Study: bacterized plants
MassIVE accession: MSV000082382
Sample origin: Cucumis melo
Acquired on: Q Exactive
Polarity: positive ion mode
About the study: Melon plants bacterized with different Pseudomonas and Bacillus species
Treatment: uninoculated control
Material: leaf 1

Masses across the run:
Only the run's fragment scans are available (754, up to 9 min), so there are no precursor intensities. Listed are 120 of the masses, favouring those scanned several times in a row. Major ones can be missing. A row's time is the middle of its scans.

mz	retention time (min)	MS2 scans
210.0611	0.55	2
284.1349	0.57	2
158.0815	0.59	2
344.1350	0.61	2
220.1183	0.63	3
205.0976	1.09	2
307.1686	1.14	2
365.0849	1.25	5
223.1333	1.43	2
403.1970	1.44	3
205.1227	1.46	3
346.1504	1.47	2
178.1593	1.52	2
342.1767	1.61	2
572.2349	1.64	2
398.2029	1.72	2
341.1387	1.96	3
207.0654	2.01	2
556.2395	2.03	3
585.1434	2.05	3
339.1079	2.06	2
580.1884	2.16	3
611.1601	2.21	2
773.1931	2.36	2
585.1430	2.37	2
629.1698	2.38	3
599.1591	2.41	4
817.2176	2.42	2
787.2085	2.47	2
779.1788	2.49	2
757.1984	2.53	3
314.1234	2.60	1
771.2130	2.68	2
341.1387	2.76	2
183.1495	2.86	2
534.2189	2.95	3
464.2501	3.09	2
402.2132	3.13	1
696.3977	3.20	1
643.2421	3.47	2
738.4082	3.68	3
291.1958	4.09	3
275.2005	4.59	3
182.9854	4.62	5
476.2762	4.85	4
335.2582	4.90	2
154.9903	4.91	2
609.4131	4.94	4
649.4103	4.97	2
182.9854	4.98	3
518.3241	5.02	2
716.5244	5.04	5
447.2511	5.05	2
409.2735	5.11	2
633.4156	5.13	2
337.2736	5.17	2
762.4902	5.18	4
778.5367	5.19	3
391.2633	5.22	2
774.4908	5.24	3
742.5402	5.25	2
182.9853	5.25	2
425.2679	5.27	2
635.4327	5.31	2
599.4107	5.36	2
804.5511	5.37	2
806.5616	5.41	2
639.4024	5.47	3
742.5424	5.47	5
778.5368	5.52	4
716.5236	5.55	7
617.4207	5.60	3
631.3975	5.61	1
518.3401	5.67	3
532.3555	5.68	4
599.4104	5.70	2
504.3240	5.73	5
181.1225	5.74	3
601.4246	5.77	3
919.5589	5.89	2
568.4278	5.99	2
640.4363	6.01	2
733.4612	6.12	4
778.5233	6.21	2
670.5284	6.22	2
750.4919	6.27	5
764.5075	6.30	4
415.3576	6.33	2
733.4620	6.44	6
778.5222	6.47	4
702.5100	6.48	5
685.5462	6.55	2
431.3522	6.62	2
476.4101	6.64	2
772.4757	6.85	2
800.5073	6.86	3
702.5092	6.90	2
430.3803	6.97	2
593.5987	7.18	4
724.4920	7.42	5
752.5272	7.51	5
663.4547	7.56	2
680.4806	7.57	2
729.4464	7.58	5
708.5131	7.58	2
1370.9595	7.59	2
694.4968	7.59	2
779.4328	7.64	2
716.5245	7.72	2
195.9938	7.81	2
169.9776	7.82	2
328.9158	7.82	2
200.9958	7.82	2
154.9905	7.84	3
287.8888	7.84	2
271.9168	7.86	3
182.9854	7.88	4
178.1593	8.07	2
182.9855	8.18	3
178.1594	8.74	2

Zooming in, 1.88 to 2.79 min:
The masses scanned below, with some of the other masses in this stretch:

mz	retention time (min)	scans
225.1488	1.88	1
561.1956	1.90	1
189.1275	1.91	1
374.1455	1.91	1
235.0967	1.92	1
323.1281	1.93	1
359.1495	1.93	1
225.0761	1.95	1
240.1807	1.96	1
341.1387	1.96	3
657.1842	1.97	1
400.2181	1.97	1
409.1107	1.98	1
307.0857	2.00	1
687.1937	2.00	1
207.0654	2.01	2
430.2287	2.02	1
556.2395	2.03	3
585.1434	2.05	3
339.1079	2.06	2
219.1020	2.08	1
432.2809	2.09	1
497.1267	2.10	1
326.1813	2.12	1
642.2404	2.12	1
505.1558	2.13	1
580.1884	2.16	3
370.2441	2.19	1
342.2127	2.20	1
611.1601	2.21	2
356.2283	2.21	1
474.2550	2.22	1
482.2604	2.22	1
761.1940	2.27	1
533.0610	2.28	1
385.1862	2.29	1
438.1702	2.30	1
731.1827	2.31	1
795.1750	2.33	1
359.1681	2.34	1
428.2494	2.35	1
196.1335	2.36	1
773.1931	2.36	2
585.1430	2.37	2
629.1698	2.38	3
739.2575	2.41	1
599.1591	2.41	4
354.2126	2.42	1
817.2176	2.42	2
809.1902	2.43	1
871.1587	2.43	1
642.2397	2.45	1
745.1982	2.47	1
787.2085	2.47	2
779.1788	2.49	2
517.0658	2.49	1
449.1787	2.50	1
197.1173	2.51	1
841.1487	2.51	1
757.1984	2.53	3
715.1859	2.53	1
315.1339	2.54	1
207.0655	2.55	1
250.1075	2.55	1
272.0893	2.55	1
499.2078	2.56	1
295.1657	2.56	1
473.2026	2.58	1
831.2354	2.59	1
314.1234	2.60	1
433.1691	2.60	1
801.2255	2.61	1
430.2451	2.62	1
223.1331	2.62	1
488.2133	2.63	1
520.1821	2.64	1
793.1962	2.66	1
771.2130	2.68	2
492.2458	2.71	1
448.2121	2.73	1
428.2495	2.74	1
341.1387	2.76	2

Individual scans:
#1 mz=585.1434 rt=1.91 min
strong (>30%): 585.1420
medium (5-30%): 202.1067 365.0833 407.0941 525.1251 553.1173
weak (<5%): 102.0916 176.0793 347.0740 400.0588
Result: Tentative composition C23H30NaO16+. Confidence 0.58.
Fragment ions: 585.1420 C23H30NaO16+ (precursor); 553.1173 C22H26NaO15+ (loss of CH4O); 525.1251 C23H25O14+; 407.0941 C17H20NaO10+; 365.0833 C15H18NaO9+; 347.0740 C15H16NaO8+

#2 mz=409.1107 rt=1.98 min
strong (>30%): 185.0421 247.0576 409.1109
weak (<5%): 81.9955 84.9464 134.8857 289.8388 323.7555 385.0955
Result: [M+Na]+ of C17H22O10; a weak lead is Sinapoylhexoside, COc1cc(C=CC(=O)OC2OC(CO)C(O)C(O)C2O)cc(OC)c1O or something close to it. Confidence 0.64.
Fragment ions: 409.1109 C17H22NaO10+ (precursor); 247.0576 C11H12NaO5+; 185.0421 C6H10NaO5+

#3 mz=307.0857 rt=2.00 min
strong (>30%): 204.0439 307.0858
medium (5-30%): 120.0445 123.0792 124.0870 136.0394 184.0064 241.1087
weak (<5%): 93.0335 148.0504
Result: [M+H]+ of C13H14N4O3S, probably Cc1cc(C)nc(NS(=O)(=O)c2ccc(NC=O)cc2)n1. Confidence 0.73. Likely class: Benzene and substituted derivatives.
Fragment ions: 307.0858 C13H15N4O3S+ (precursor); 241.1087 C13H13N4O+ (loss of H2O2S); 204.0439 C6H10N3O3S+; 184.0064 C7H6NO3S+ from *S(=O)(=O)c1ccc(NC=O)cc1; 148.0504 C7H6N3O+; 136.0394 C7H6NO2+; 124.0870 C6H10N3+ from *Nc1nc(C)cc(C)n1; 123.0792 C6H9N3+•; 120.0445 C7H6NO+ from *c1ccc(NC=O)cc1; 93.0335 C6H5O+
Ranked candidates for C13H14N4O3S [M+H]+: Cc1cc(C)nc(NS(=O)(=O)c2ccc(NC=O)cc2)n1 (73%); not listed (27%)

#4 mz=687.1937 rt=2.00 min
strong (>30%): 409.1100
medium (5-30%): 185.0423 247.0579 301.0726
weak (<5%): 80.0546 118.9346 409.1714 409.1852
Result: Ranked ion formulas (unconfirmed): C28H40NaO16S+ 0.12.

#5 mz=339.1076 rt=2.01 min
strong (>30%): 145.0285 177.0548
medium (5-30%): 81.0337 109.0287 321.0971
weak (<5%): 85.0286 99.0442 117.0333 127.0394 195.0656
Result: [M+H-H2O]+ of C16H20O9; a weak lead is HY-N2723, COc1cc(C=CC(=O)OCC2OC(O)C(O)C(O)C2O)ccc1O or something close to it. Confidence 0.51.
Fragment ions: 321.0971 C16H17O7+ (loss of H2O); 177.0548 C10H9O3+; 145.0285 C9H5O2+; 117.0333 C8H5O+; 109.0287 C6H5O2+; 81.0337 C5H5O+
Ranked candidates for C16H20O9 [M+H-H2O]+: HY-N2723, COc1cc(C=CC(=O)OCC2OC(O)C(O)C(O)C2O)ccc1O (19%); Feruloyl Hexoside, COc1cc(C=CC(=O)OC2OC(CO)C(O)C(O)C2O)ccc1O (14%); not listed (67%)

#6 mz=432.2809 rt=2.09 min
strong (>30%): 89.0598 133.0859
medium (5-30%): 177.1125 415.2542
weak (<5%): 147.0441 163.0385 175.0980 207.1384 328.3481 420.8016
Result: [M+NH4]+ of C18H38O10, probably Nonaethylene glycol, OCCOCCOCCOCCOCCOCCOCCOCCOCCO. Confidence 0.88. Likely class: Organooxygen compounds.
Fragment ions: 415.2542 C18H39O10+ (loss of NH3); 177.1125 C8H17O4+ from *CCOCCOCCOCCO; 147.0441 C9H7O2+; 133.0859 C6H13O3+ from *CCOCCOCCO; 89.0598 C4H9O2+ from *CCOCCO
Ranked candidates for C18H38O10 [M+NH4]+: Nonaethylene glycol, OCCOCCOCCOCCOCCOCCOCCOCCOCCO (88%); not listed (12%)

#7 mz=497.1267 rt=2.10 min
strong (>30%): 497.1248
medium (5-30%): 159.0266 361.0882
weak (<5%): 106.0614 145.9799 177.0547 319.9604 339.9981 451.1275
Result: Tentative composition C20H26NaO13+.

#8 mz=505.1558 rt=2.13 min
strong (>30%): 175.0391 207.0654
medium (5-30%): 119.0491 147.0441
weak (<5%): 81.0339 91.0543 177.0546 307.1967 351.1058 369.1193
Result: Ion formula C21H29O14+; adduct and structure open. Confidence 1.00. Likely class: Fatty Acyls.
Fragment ions: 207.0654 C11H11O4+; 175.0391 C10H7O3+; 147.0441 C9H7O2+; 119.0491 C8H7O+; 91.0543 C7H7+

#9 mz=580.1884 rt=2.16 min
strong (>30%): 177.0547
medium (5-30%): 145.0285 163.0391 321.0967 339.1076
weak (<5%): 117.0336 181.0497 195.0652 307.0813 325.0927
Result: Tentative composition C23H34NO16+. This scan alone may not settle the call. Confidence 0.75.
Fragment ions: 339.1076 C16H19O8+; 321.0967 C16H17O7+; 177.0547 C10H9O3+; 163.0391 C9H7O3+; 145.0285 C9H5O2+

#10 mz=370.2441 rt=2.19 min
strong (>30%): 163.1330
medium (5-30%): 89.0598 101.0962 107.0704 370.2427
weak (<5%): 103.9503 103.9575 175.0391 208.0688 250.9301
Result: Ranked ion formulas (unconfirmed): C16H36NO8+ 0.81. If right, neutral C16H32O8, [M+NH4]+. Assuming C16H36NO8+: peaks explained: 163.1330 C8H19O3+, 107.0704 C4H11O3+, 101.0962 C6H13O+, 89.0598 C4H9O2+.

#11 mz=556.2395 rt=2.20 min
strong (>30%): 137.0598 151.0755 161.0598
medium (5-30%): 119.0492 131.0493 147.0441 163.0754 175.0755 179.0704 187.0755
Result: [M+NH4]+ of C26H34O12; a weak lead is COc1cc(C(OC2OC(CO)C(O)C(O)C2O)C(CO)Oc2ccc(C=CCO)cc2OC)ccc1O or something close to it. Confidence 0.53.
Fragment ions: 187.0755 C12H11O2+; 179.0704 C10H11O3+; 175.0755 C11H11O2+; 163.0754 C10H11O2+; 161.0598 C10H9O2+; 151.0755 C9H11O2+; 147.0441 C9H7O2+; 137.0598 C8H9O2+; 131.0493 C9H7O+; 119.0492 C8H7O+

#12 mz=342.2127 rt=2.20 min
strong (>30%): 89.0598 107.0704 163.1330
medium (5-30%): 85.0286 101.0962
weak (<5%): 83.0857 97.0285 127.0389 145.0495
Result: [M+NH4]+ of C14H28O8; probably CCCCOCCOCCOC1OC(CO)C(O)C(O)C1O or a near isomer. Confidence 0.74.
Fragment ions: 163.1330 C8H19O3+; 107.0704 C4H11O3+; 101.0962 C6H13O+; 89.0598 C4H9O2+; 85.0286 C4H5O2+

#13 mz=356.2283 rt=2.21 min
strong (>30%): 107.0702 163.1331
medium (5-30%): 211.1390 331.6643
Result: Tentative composition C15H34NO8+. This scan alone may not settle the call. Confidence 0.69.
Fragment ions: 163.1331 C8H19O3+; 107.0702 C4H11O3+

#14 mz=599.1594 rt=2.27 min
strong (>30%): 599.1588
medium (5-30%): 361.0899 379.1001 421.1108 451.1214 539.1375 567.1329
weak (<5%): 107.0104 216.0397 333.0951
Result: Likely formula C24H32O16 ([M+Na]+, ion C24H32NaO16+). Confidence 0.86.
Fragment ions: 599.1588 C24H32NaO16+ (precursor); 567.1329 C23H28NaO15+ (loss of CH4O); 539.1375 C22H28NaO14+ (loss of C2H4O2); 451.1214 C19H24NaO11+; 421.1108 C18H22NaO10+; 379.1001 C16H20NaO9+; 361.0899 C16H18NaO8+; 333.0951 C15H18NaO7+; 216.0397 C10H9NaO4+•; 107.0104 C4H4NaO2+

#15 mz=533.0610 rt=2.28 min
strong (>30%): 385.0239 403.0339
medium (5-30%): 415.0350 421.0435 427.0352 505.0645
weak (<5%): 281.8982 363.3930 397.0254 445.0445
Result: Ranked ion formulas (unconfirmed): C14H22NaO20+ 0.39.

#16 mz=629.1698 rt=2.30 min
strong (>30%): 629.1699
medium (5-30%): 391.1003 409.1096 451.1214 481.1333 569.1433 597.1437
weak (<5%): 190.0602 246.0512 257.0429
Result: Likely formula C25H34O17 ([M+Na]+, ion C25H34NaO17+). Confidence 0.73.
Fragment ions: 629.1699 C25H34NaO17+ (precursor); 597.1437 C24H30NaO16+ (loss of CH4O); 451.1214 C19H24NaO11+; 409.1096 C17H22NaO10+; 391.1003 C17H20NaO9+; 257.0429 C12H10NaO5+; 190.0602 C9H11NaO3+•

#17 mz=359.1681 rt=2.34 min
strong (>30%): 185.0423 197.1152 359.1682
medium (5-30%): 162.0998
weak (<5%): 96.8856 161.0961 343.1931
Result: Likely formula C15H28O8 ([M+Na]+, ion C15H28NaO8+). Confidence 0.97. Likely class: Fatty Acyls.
Fragment ions: 359.1682 C15H28NaO8+ (precursor); 197.1152 C9H18NaO3+; 185.0423 C6H10NaO5+; 161.0961 C11H13O+

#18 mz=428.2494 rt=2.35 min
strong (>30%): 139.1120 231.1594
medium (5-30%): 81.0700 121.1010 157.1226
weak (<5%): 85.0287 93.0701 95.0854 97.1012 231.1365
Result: Formula only (level 4): C18H34O10, [M+NH4]+.
Fragment ions: 231.1594 C12H23O4+; 157.1226 C9H17O2+; 139.1120 C9H15O+; 121.1010 C9H13+; 81.0700 C6H9+

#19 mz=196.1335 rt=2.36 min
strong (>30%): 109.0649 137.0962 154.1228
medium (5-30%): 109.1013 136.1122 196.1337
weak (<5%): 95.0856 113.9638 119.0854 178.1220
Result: Ion formula C11H18NO2+; adduct and structure open. Confidence 1.00.
Fragment ions: 196.1337 C11H18NO2+ (precursor); 154.1228 C9H16NO+ (loss of C2H2O); 137.0962 C9H13O+ (loss of C2H5NO); 136.1122 C9H14N+ (loss of C2H4O2); 109.1013 C8H13+ (loss of C3H5NO2); 109.0649 C7H9O+ (loss of C4H9NO)

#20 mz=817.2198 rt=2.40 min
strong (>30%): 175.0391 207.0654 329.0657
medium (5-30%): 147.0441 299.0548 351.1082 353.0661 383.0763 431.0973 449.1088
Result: [M+H]+ of C38H40O20; a weak lead is 7-O-(6-sinapoylglucosyl)isoorientin, COc1cc(C=CC(=O)OCC2OC(Oc3cc4oc(-c5ccc(O)c(O)c5)cc(=O)c4c(O)c3C3OC(CO)C(O)C(O)C3O)C(O)C(O)C2O)cc(OC)c1O or something close to it. Confidence 0.53. Likely class: Flavonoids.
Fragment ions: 449.1088 C21H21O11+; 431.0973 C21H19O10+; 383.0763 C20H15O8+; 353.0661 C19H13O7+; 351.1082 C17H19O8+; 329.0657 C17H13O7+; 299.0548 C16H11O6+; 207.0654 C11H11O4+; 175.0391 C10H7O3+; 147.0441 C9H7O2+
Ranked candidates for C38H40O20 [M+H]+: 7-O-(6-sinapoylglucosyl)isoorientin, COc1cc(C=CC(=O)OCC2OC(Oc3cc4oc(-c5ccc(O)c(O)c5)cc(=O)c4c(O)c3C3OC(CO)C(O)C(O)C3O)C(O)C(O)C2O)cc(OC)c1O (27%); not listed (73%)

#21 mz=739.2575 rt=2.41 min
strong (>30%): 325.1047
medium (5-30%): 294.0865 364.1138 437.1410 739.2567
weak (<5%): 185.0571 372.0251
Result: Ranked ion formulas (unconfirmed): C36H44NaO15+ 0.51. If right, neutral C36H44O15, [M+Na]+. Assuming C36H44NaO15+: fragments: 437.1410 C19H26NaO10+, 325.1047 C17H18NaO5+.

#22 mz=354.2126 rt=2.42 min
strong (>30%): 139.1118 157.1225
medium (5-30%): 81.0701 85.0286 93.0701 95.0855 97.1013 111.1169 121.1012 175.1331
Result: Appears at about the same time as scan 17, and together they fit one molecule, C15H28O8, as [M+Na]+ there and [M+NH4]+ here. The ion is then C15H32NO8+.
Fragment ions: 175.1331 C9H19O3+; 157.1225 C9H17O2+; 139.1118 C9H15O+; 121.1012 C9H13+; 111.1169 C8H15+; 97.1013 C7H13+; 95.0855 C7H11+; 93.0701 C7H9+; 85.0286 C4H5O2+; 81.0701 C6H9+

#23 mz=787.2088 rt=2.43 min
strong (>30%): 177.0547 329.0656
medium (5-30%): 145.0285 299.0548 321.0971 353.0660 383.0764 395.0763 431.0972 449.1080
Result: COc1cc(C=CC(=O)OCC2OC(OC3C(c4c(O)cc5oc(-c6ccc(O)c(O)c6)cc(=O)c5c4O)OC(CO)C(O)C3O)C(O)C(O)C2O)ccc1O or a close isomer (C37H38O19, [M+H]+). Confidence 0.99.
Fragment ions: 449.1080 C21H21O11+; 431.0972 C21H19O10+; 395.0763 C21H15O8+; 383.0764 C20H15O8+; 353.0660 C19H13O7+; 329.0656 C17H13O7+; 321.0971 C16H17O7+; 299.0548 C16H11O6+; 177.0547 C10H9O3+; 145.0285 C9H5O2+
Ranked candidates for C37H38O19 [M+H]+: COc1cc(C=CC(=O)OCC2OC(OC3C(c4c(O)cc5oc(-c6ccc(O)c(O)c6)cc(=O)c5c4O)OC(CO)C(O)C3O)C(O)C(O)C2O)ccc1O (19%); 7-O-(6-feruoylglucosyl)isoorientin, COc1cc(C=CC(=O)OCC2OC(Oc3cc4oc(-c5ccc(O)c(O)c5)cc(=O)c4c(O)c3C3OC(CO)C(O)C(O)C3O)C(O)C(O)C2O)ccc1O (8%); not listed (73%)

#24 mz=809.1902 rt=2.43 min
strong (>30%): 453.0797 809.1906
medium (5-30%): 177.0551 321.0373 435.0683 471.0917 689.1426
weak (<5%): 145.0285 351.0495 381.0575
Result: Appears at about the same time as scan 23, and the two masses fit one molecule, C37H38O19, as [M+H]+ there and [M+Na]+ here. COc1cc(C=CC(=O)OCC2OC(OC3C(c4c(O)cc5oc(-c6ccc(O)c(O)c6)cc(=O)c5c4O)OC(CO)C(O)C3O)C(O)C(O)C2O)ccc1O or a close isomer (C37H38O19, [M+Na]+). Confidence 0.98. Likely class: Flavonoids.
Fragment ions: 809.1906 C37H38NaO19+ (precursor); 453.0797 C21H18NaO10+; 435.0683 C21H16NaO9+; 381.0575 C18H14NaO8+; 351.0495 C19H11O7+; 321.0373 C16H10NaO6+; 177.0551 C10H9O3+; 145.0285 C9H5O2+
Ranked candidates for C37H38O19 [M+Na]+: COc1cc(C=CC(=O)OCC2OC(OC3C(c4c(O)cc5oc(-c6ccc(O)c(O)c6)cc(=O)c5c4O)OC(CO)C(O)C3O)C(O)C(O)C2O)ccc1O (24%); not listed (76%)

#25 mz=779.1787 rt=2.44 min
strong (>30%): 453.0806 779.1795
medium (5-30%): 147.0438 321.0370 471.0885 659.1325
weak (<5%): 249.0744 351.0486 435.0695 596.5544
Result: Isoorientin 2''-[p-coumaroyl-(->6)-glucoside], O=C(C=Cc1ccc(O)cc1)OCC1OC(OC2C(c3c(O)cc4oc(-c5ccc(O)c(O)c5)cc(=O)c4c3O)OC(CO)C(O)C2O)C(O)C(O)C1O or a close isomer (C36H36O18, [M+Na]+). Confidence 0.95. Likely class: Flavonoids.
Fragment ions: 779.1795 C36H36NaO18+ (precursor); 471.0885 C21H20NaO11+; 435.0695 C21H16NaO9+; 351.0486 C17H12NaO7+; 321.0370 C16H10NaO6+; 249.0744 C11H14NaO5+; 147.0438 C9H7O2+
Ranked candidates for C36H36O18 [M+Na]+: Isoorientin 2''-[p-coumaroyl-(->6)-glucoside], O=C(C=Cc1ccc(O)cc1)OCC1OC(OC2C(c3c(O)cc4oc(-c5ccc(O)c(O)c5)cc(=O)c4c3O)OC(CO)C(O)C2O)C(O)C(O)C1O (25%); not listed (75%)

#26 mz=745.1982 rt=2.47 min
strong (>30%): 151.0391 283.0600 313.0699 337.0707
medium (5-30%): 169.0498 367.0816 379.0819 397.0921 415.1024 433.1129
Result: Likely formula C35H36O18 ([M+H]+, ion C35H37O18+). Confidence 0.99. Likely class: Flavonoids.
Fragment ions: 433.1129 C21H21O10+; 415.1024 C21H19O9+; 397.0921 C21H17O8+; 379.0819 C21H15O7+; 367.0816 C20H15O7+; 337.0707 C19H13O6+; 313.0699 C17H13O6+; 283.0600 C16H11O5+; 169.0498 C8H9O4+; 151.0391 C8H7O3+
Ranked candidates for C35H36O18 [M+H]+: COc1cc(C(=O)OCC2OC(OC3C(c4c(O)cc5oc(-c6ccc(O)cc6)cc(=O)c5c4O)OC(CO)C(O)C3O)C(O)C(O)C2O)ccc1O (in silico) (10%); not listed (90%)

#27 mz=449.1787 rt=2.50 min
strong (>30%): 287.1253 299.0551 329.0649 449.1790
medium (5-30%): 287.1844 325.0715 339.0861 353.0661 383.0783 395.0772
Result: Likely formula C21H30O9 ([M+Na]+, ion C21H30NaO9+). Some main peaks are unassigned, so the spectrum may be mixed.

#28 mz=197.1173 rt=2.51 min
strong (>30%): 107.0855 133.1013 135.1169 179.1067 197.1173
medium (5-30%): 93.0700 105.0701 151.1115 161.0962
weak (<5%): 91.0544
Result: Neutral formula C11H16O3 ([M+H]+); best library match Loliolide, SMILES CC1(C)CC(O)CC2(C)OC(=O)C=C12.
Fragment ions: 197.1173 C11H17O3+ (precursor); 179.1067 C11H15O2+ (loss of H2O); 161.0962 C11H13O+ (loss of 2 H2O); 151.1115 C10H15O+ (loss of CH2O2); 135.1169 C10H15+ (loss of CH2O3); 133.1013 C10H13+ (loss of CH2O2 + H2O); 107.0855 C8H11+ (loss of C3H6O3); 105.0701 C8H9+ (loss of C3H8O3); 93.0700 C7H9+; 91.0544 C7H7+

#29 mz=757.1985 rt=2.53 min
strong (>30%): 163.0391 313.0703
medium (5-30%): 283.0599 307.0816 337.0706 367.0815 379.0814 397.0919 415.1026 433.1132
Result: Comes out with scan 25, and together they fit one molecule, C36H36O18, as [M+Na]+ there and [M+H]+ here. Without that clue: [M+H]+ of C36H36O18; a weak lead is O=C(C=Cc1ccc(O)c(O)c1)OCC1OC(OC2C(c3c(O)cc4oc(-c5ccc(O)cc5)cc(=O)c4c3O)OC(CO)C(O)C2O)C(O)C(O)C1O or something close to it. Confidence 0.53. Likely class: Flavonoids.
Fragment ions: 433.1132 C21H21O10+; 415.1026 C21H19O9+; 397.0919 C21H17O8+; 379.0814 C21H15O7+; 367.0815 C20H15O7+; 337.0706 C19H13O6+; 313.0703 C17H13O6+; 307.0816 C15H15O7+; 283.0599 C16H11O5+; 163.0391 C9H7O3+
Ranked candidates for C36H36O18 [M+H]+: O=C(C=Cc1ccc(O)c(O)c1)OCC1OC(OC2C(c3c(O)cc4oc(-c5ccc(O)cc5)cc(=O)c4c3O)OC(CO)C(O)C2O)C(O)C(O)C1O (23%); Isovitexin 7-O-(6'''-caffeoyl)-glucopyranoside, O=C(C=Cc1ccc(O)c(O)c1)OCC1OC(Oc2cc3oc(-c4ccc(O)cc4)cc(=O)c3c(O)c2C2OC(CO)C(O)C(O)C2O)C(O)C(O)C1O (8%); not listed (69%)

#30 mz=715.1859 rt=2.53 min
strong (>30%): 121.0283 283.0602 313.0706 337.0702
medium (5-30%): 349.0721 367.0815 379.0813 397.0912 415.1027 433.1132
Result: Likely formula C34H34O17 ([M+H]+, ion C34H35O17+). Confidence 0.99.
Fragment ions: 433.1132 C21H21O10+; 415.1027 C21H19O9+; 397.0912 C21H17O8+; 379.0813 C21H15O7+; 367.0815 C20H15O7+; 349.0721 C20H13O6+; 337.0702 C19H13O6+; 313.0706 C17H13O6+; 283.0602 C16H11O5+; 121.0283 C7H5O2+
Ranked candidates for C34H34O17 [M+H]+: O=C(OCC1OC(OC2C(c3c(O)cc4oc(-c5ccc(O)cc5)cc(=O)c4c3O)OC(CO)C(O)C2O)C(O)C(O)C1O)c1ccc(O)cc1 (in silico) (15%); O=C(OCC1OC(Oc2cc3oc(-c4ccc(O)cc4)cc(=O)c3c(O)c2C2OC(CO)C(O)C(O)C2O)C(O)C(O)C1O)c1ccc(O)cc1 (in silico) (6%); not listed (79%)

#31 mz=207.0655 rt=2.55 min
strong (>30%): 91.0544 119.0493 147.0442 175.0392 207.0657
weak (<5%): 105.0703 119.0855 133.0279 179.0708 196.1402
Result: Ion formula C11H11O4+; adduct and structure open. Confidence 1.00. Likely class: Cinnamic acids and derivatives.
Fragment ions: 207.0657 C11H11O4+ (precursor); 179.0708 C10H11O3+ (loss of CO); 175.0392 C10H7O3+ (loss of CH4O); 147.0442 C9H7O2+ (loss of C2H4O2); 119.0493 C8H7O+ (loss of C3H4O3); 91.0544 C7H7+

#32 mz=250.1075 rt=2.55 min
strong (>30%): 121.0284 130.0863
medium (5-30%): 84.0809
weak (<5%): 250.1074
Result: Likely formula C13H15NO4 ([M+H]+, ion C13H16NO4+). Confidence 0.98.
Fragment ions: 250.1074 C13H16NO4+ (precursor); 130.0863 C6H12NO2+; 121.0284 C7H5O2+; 84.0809 C5H10N+
Ranked candidates for C13H15NO4 [M+H]+: 1-(4-hydroxybenzoyl)piperidine-2-carboxylic acid, O=C(O)C1CCCCN1C(=O)c1ccc(O)cc1 (12%); 1-(4-hydroxybenzoyl)-2-methylpyrrolidine-2-carboxylic acid, CC1(C(=O)O)CCCN1C(=O)c1ccc(O)cc1 (5%); not listed (83%)

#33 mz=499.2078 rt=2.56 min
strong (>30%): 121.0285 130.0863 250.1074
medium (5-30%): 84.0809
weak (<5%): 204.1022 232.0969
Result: Elutes with scan 32, and the two masses fit one molecule, C13H15NO4, as [M+H]+ there and [2M+H]+ here. So this ion is probably C26H31N2O8+.
Fragment ions: 250.1074 C13H16NO4+; 130.0863 C6H12NO2+; 121.0285 C7H5O2+; 84.0809 C5H10N+

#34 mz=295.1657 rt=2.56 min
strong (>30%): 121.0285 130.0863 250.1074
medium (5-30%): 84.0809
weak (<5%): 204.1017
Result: Level 4: C15H22N2O4 | [M+H]+.
Fragment ions: 250.1074 C13H16NO4+ (loss of C2H7N); 130.0863 C6H12NO2+; 121.0285 C7H5O2+; 84.0809 C5H10N+

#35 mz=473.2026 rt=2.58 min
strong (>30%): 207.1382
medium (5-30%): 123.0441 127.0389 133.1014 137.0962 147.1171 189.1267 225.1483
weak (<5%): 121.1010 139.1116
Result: Ion formula C22H33O11+; adduct and structure open. Confidence 0.99.
Fragment ions: 225.1483 C13H21O3+; 207.1382 C13H19O2+; 189.1267 C13H17O+; 147.1171 C11H15+; 139.1116 C9H15O+; 137.0962 C9H13O+; 133.1014 C10H13+; 127.0389 C6H7O3+; 123.0441 C7H7O2+; 121.1010 C9H13+

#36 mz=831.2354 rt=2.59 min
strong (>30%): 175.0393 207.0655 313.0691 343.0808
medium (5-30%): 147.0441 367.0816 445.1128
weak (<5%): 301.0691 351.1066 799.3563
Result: Likely formula C39H42O20 ([M+H]+, ion C39H43O20+). Confidence 0.97. Likely class: Flavonoids.
Fragment ions: 445.1128 C22H21O10+; 367.0816 C20H15O7+; 351.1066 C17H19O8+; 343.0808 C18H15O7+; 207.0655 C11H11O4+; 175.0393 C10H7O3+; 147.0441 C9H7O2+
Ranked candidates for C39H42O20 [M+H]+: 7-O-(6-sinapoylglucosyl)isoscoparin, COc1cc(-c2cc(=O)c3c(O)c(C4OC(CO)C(O)C(O)C4O)c(OC4OC(COC(=O)C=Cc5cc(OC)c(O)c(OC)c5)C(O)C(O)C4O)cc3o2)ccc1O (22%); COc1cc(-c2cc(=O)c3c(O)c(C4OC(CO)C(O)C(O)C4OC4OC(COC(=O)C=Cc5cc(OC)c(O)c(OC)c5)C(O)C(O)C4O)c(O)cc3o2)ccc1O (in silico) (12%); not listed (66%)

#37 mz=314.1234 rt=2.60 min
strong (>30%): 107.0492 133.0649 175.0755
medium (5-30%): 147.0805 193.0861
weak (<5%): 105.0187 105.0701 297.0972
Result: Ion formula C14H20NO7+; adduct and structure open. Confidence 0.94.
Fragment ions: 193.0861 C11H13O3+; 175.0755 C11H11O2+; 147.0805 C10H11O+; 133.0649 C9H9O+; 107.0492 C7H7O+

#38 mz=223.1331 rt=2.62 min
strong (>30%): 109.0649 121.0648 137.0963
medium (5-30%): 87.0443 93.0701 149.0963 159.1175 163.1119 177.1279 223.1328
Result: Ion formula C13H19O3+; adduct and structure open. Confidence 1.00.
Fragment ions: 223.1328 C13H19O3+ (precursor); 177.1279 C12H17O+ (loss of CH2O2); 163.1119 C11H15O+ (loss of C2H4O2); 159.1175 C12H15+ (loss of CH2O2 + H2O); 149.0963 C10H13O+ (loss of C3H6O2); 137.0963 C9H13O+ (loss of C4H6O2); 121.0648 C8H9O+; 109.0649 C7H9O+; 93.0701 C7H9+; 87.0443 C4H7O2+

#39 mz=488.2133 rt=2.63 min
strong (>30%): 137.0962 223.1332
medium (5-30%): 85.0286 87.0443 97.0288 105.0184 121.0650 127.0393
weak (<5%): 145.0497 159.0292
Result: Likely formula C22H30O11 ([M+NH4]+, ion C22H34NO11+). Confidence 0.97.
Fragment ions: 223.1332 C13H19O3+; 159.0292 C6H7O5+; 145.0497 C6H9O4+; 137.0962 C9H13O+; 127.0393 C6H7O3+; 121.0650 C8H9O+; 105.0184 C3H5O4+; 97.0288 C5H5O2+; 87.0443 C4H7O2+; 85.0286 C4H5O2+

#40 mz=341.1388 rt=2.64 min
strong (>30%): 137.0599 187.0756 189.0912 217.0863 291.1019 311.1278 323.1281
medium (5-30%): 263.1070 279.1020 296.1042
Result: Ion formula C20H21O5+; adduct and structure open. Confidence 1.00.
Fragment ions: 323.1281 C20H19O4+ (loss of H2O); 311.1278 C19H19O4+ (loss of CH2O); 296.1042 C18H16O4+•; 291.1019 C19H15O3+; 279.1020 C18H15O3+ (loss of C2H6O2); 263.1070 C18H15O2+ (loss of C2H6O3); 217.0863 C13H13O3+; 189.0912 C12H13O2+; 187.0756 C12H11O2+; 137.0599 C8H9O2+

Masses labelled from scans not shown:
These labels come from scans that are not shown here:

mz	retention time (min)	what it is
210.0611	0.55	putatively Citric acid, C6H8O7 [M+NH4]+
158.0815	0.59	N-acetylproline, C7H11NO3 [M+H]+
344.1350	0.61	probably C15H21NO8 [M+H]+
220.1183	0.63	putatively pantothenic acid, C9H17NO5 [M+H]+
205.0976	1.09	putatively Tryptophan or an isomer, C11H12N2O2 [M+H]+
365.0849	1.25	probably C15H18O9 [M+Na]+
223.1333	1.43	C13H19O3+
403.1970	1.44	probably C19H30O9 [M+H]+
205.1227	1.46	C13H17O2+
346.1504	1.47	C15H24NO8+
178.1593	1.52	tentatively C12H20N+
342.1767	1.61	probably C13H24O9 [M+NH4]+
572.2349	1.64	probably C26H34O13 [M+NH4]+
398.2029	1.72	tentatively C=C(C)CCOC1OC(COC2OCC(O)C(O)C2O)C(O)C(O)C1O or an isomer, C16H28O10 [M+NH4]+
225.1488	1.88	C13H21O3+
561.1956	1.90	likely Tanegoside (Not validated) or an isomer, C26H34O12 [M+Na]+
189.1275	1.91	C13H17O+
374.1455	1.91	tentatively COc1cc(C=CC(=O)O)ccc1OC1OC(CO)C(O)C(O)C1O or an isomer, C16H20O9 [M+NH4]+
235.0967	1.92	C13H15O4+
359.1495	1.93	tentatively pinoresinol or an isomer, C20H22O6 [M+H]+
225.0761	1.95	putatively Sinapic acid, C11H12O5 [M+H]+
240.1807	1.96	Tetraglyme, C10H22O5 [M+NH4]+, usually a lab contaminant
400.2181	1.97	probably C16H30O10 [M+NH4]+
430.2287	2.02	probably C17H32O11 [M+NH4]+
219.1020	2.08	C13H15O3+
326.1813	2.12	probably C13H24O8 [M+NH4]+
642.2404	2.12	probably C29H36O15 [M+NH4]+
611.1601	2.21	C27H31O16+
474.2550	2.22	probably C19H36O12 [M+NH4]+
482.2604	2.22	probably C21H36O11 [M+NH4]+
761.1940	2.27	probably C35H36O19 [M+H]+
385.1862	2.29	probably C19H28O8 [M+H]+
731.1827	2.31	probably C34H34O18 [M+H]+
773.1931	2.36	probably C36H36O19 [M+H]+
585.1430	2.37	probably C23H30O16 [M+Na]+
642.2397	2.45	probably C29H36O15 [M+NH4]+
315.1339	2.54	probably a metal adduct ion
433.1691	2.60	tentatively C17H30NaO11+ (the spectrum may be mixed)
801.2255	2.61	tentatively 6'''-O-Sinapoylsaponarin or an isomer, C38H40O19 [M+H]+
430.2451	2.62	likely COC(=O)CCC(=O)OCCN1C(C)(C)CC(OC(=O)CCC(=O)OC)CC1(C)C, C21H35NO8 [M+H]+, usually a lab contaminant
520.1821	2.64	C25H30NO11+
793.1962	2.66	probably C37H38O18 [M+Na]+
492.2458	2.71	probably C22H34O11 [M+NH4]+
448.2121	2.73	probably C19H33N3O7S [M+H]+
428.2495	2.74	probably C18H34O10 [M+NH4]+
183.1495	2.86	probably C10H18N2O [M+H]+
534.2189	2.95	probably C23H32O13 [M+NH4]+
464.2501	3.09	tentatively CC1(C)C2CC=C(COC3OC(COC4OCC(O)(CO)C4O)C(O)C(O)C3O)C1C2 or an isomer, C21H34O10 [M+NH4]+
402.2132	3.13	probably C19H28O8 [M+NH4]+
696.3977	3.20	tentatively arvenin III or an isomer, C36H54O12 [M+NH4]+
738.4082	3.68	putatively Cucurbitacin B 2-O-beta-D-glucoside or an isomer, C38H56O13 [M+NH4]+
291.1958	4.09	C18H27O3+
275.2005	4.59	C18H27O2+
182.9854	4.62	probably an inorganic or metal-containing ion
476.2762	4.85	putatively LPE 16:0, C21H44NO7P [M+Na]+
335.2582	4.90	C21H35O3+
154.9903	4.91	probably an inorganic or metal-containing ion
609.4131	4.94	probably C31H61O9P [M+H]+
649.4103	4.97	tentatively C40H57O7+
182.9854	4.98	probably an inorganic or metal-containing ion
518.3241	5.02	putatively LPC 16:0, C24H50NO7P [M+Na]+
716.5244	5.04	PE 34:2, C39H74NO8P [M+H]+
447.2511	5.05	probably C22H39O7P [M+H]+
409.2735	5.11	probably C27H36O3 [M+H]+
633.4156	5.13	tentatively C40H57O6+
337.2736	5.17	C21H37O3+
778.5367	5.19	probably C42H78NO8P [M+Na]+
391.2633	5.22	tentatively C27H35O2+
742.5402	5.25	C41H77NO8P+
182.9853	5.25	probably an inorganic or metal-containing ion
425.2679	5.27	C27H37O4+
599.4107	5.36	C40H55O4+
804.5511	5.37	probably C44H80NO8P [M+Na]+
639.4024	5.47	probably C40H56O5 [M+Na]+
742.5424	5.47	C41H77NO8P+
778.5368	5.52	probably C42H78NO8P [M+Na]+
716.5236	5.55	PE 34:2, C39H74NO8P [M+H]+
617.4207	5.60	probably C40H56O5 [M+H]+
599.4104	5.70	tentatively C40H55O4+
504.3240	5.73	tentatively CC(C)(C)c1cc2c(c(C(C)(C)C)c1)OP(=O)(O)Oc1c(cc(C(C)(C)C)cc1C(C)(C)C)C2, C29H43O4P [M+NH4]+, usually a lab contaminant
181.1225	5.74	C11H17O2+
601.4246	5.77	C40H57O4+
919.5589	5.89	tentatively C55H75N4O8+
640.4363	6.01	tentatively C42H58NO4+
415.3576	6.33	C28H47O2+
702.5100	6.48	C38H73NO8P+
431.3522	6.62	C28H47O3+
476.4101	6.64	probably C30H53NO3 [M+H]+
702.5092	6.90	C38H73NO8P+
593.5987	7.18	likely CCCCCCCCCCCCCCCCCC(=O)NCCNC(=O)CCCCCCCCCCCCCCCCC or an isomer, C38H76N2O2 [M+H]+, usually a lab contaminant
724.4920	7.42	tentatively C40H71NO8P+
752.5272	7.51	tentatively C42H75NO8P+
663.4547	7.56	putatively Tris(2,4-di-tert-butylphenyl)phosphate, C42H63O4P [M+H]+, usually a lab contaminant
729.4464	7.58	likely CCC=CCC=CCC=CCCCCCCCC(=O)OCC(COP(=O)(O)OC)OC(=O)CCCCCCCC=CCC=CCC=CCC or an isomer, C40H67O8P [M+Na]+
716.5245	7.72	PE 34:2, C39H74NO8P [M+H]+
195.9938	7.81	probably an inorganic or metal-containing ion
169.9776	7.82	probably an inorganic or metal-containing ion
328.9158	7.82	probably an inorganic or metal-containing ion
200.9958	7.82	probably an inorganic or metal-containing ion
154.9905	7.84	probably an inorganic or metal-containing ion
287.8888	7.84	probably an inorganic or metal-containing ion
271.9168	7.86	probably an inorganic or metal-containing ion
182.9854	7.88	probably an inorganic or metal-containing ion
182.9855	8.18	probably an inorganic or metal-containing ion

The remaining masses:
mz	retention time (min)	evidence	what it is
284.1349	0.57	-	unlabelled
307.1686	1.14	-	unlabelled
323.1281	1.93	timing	probably [M+H-2H2O]+ of the molecule that gives 359.1495 (tentatively pinoresinol or an isomer)
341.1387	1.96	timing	probably [M+H-H2O]+ of the molecule that gives 359.1495 (tentatively pinoresinol or an isomer)
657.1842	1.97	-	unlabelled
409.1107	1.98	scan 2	tentatively Sinapoylhexoside or an isomer, C17H22O10 [M+Na]+
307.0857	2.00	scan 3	likely Cc1cc(C)nc(NS(=O)(=O)c2ccc(NC=O)cc2)n1, C13H14N4O3S [M+H]+
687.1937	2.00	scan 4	unlabelled
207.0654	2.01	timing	probably [M+H-H2O]+ of the molecule that gives 225.0761 (putatively Sinapic acid)
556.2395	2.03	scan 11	tentatively COc1cc(C(OC2OC(CO)C(O)C(O)C2O)C(CO)Oc2ccc(C=CCO)cc2OC)ccc1O or an isomer, C26H34O12 [M+NH4]+
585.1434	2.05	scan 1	tentatively C23H30NaO16+
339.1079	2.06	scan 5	tentatively HY-N2723 or an isomer, C16H20O9 [M+H-H2O]+
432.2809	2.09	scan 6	likely Nonaethylene glycol, C18H38O10 [M+NH4]+, usually a lab contaminant
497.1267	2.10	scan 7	tentatively C20H26NaO13+
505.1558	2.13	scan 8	C21H29O14+
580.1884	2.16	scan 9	tentatively C23H34NO16+
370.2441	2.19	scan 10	unlabelled
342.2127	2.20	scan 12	likely CCCCOCCOCCOC1OC(CO)C(O)C(O)C1O or an isomer, C14H28O8 [M+NH4]+, usually a lab contaminant
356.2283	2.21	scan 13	tentatively C15H34NO8+
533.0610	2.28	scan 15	unlabelled
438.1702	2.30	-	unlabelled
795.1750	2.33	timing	probably [M+Na]+ of the molecule that gives 773.1931 (C36H36O19)
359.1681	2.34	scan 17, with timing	probably [M+Na]+ of the molecule that gives 354.2126 (C15H28O8)
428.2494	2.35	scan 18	probably C18H34O10 [M+NH4]+
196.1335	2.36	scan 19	C11H18NO2+
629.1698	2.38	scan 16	probably C25H34O17 [M+Na]+
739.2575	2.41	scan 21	unlabelled
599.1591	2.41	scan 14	probably C24H32O16 [M+Na]+
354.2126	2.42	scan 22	probably C15H28O8 [M+NH4]+
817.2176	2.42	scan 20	tentatively 7-O-(6-sinapoylglucosyl)isoorientin or an isomer, C38H40O20 [M+H]+
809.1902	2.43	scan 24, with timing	probably [M+Na]+ of the molecule that gives 787.2085 (C37H38O19)
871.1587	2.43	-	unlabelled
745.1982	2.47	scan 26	probably C35H36O18 [M+H]+
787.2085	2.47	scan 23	COc1cc(C=CC(=O)OCC2OC(OC3C(c4c(O)cc5oc(-c6ccc(O)c(O)c6)cc(=O)c5c4O)OC(CO)C(O)C3O)C(O)C(O)C2O)ccc1O or an isomer, C37H38O19 [M+H]+
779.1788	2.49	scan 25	Isoorientin 2''-[p-coumaroyl-(->6)-glucoside] or an isomer, C36H36O18 [M+Na]+
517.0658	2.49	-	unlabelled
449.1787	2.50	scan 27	probably C21H30O9 [M+Na]+ (the spectrum may be mixed)
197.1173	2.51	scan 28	putatively Loliolide, C11H16O3 [M+H]+
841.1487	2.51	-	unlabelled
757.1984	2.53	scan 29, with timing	tentatively O=C(C=Cc1ccc(O)c(O)c1)OCC1OC(OC2C(c3c(O)cc4oc(-c5ccc(O)cc5)cc(=O)c4c3O)OC(CO)C(O)C2O)C(O)C(O)C1O or an isomer, C36H36O18 [M+H]+, though it may just be [M+H]+ of the molecule that gives 779.1788 (C36H36O18)
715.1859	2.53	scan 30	probably C34H34O17 [M+H]+
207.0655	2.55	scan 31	C11H11O4+
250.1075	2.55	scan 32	probably C13H15NO4 [M+H]+
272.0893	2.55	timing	probably [M+Na]+ of the molecule that gives 250.1075 (C13H15NO4)
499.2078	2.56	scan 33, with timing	probably [2M+H]+ of the molecule that gives 250.1075 (C13H15NO4)
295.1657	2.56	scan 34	probably C15H22N2O4 [M+H]+
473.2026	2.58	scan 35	C22H33O11+
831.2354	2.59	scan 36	probably C39H42O20 [M+H]+
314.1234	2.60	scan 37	C14H20NO7+
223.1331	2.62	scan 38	C13H19O3+
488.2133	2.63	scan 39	probably C22H30O11 [M+NH4]+
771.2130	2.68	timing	probably [M+H]+ of the molecule that gives 793.1962 (C37H38O18)
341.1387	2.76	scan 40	C20H21O5+
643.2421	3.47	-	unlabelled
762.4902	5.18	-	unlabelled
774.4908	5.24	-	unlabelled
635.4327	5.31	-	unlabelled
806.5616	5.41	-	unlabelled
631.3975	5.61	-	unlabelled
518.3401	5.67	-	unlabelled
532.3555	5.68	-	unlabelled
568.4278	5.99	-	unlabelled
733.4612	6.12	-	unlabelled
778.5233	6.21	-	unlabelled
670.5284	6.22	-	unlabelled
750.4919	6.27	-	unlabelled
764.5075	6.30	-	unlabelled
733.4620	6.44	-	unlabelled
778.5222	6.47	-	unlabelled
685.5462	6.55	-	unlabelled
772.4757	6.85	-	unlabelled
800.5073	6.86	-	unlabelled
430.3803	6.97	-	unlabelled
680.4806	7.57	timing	probably [M+NH4]+ of the molecule that gives 663.4547 (putatively Tris(2,4-di-tert-butylphenyl)phosphate), usually a lab contaminant
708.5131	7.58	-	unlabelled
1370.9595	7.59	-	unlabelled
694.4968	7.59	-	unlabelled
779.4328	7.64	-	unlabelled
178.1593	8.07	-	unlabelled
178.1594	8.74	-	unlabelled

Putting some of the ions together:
- At 1.93 min, 3 masses probably come from one molecule, tentatively pinoresinol or an isomer (C20H22O6): 359.1495 [M+H]+, 341.1387 [M+H-H2O]+ and 323.1281 [M+H-2H2O]+.
- At 1.95 min, 2 masses probably come from one molecule, putatively Sinapic acid (C11H12O5): 225.0761 [M+H]+ and 207.0654 [M+H-H2O]+.
- At 2.36 min, 2 masses probably come from one molecule, C36H36O19: 773.1931 [M+H]+ and 795.1750 [M+Na]+.
- At 2.42 min, 2 masses probably come from one molecule, C15H28O8: 354.2126 [M+NH4]+ and 359.1681 [M+Na]+.
- At 2.47 min, 2 masses probably come from one molecule, COc1cc(C=CC(=O)OCC2OC(OC3C(c4c(O)cc5oc(-c6ccc(O)c(O)c6)cc(=O)c5c4O)OC(CO)C(O)C3O)C(O)C(O)C2O)ccc1O or an isomer (C37H38O19): 787.2085 [M+H]+ and 809.1902 [M+Na]+.
- At 2.55 min, 3 masses probably come from one molecule, C13H15NO4: 250.1075 [M+H]+, 272.0893 [M+Na]+ and 499.2078 [2M+H]+.
- At 2.66 min, 2 masses probably come from one molecule, C37H38O18: 793.1962 [M+Na]+ and 771.2130 [M+H]+.
- At 7.56 min, 2 masses probably come from one molecule, putatively Tris(2,4-di-tert-butylphenyl)phosphate (C42H63O4P), usually a lab contaminant: 663.4547 [M+H]+ and 680.4806 [M+NH4]+.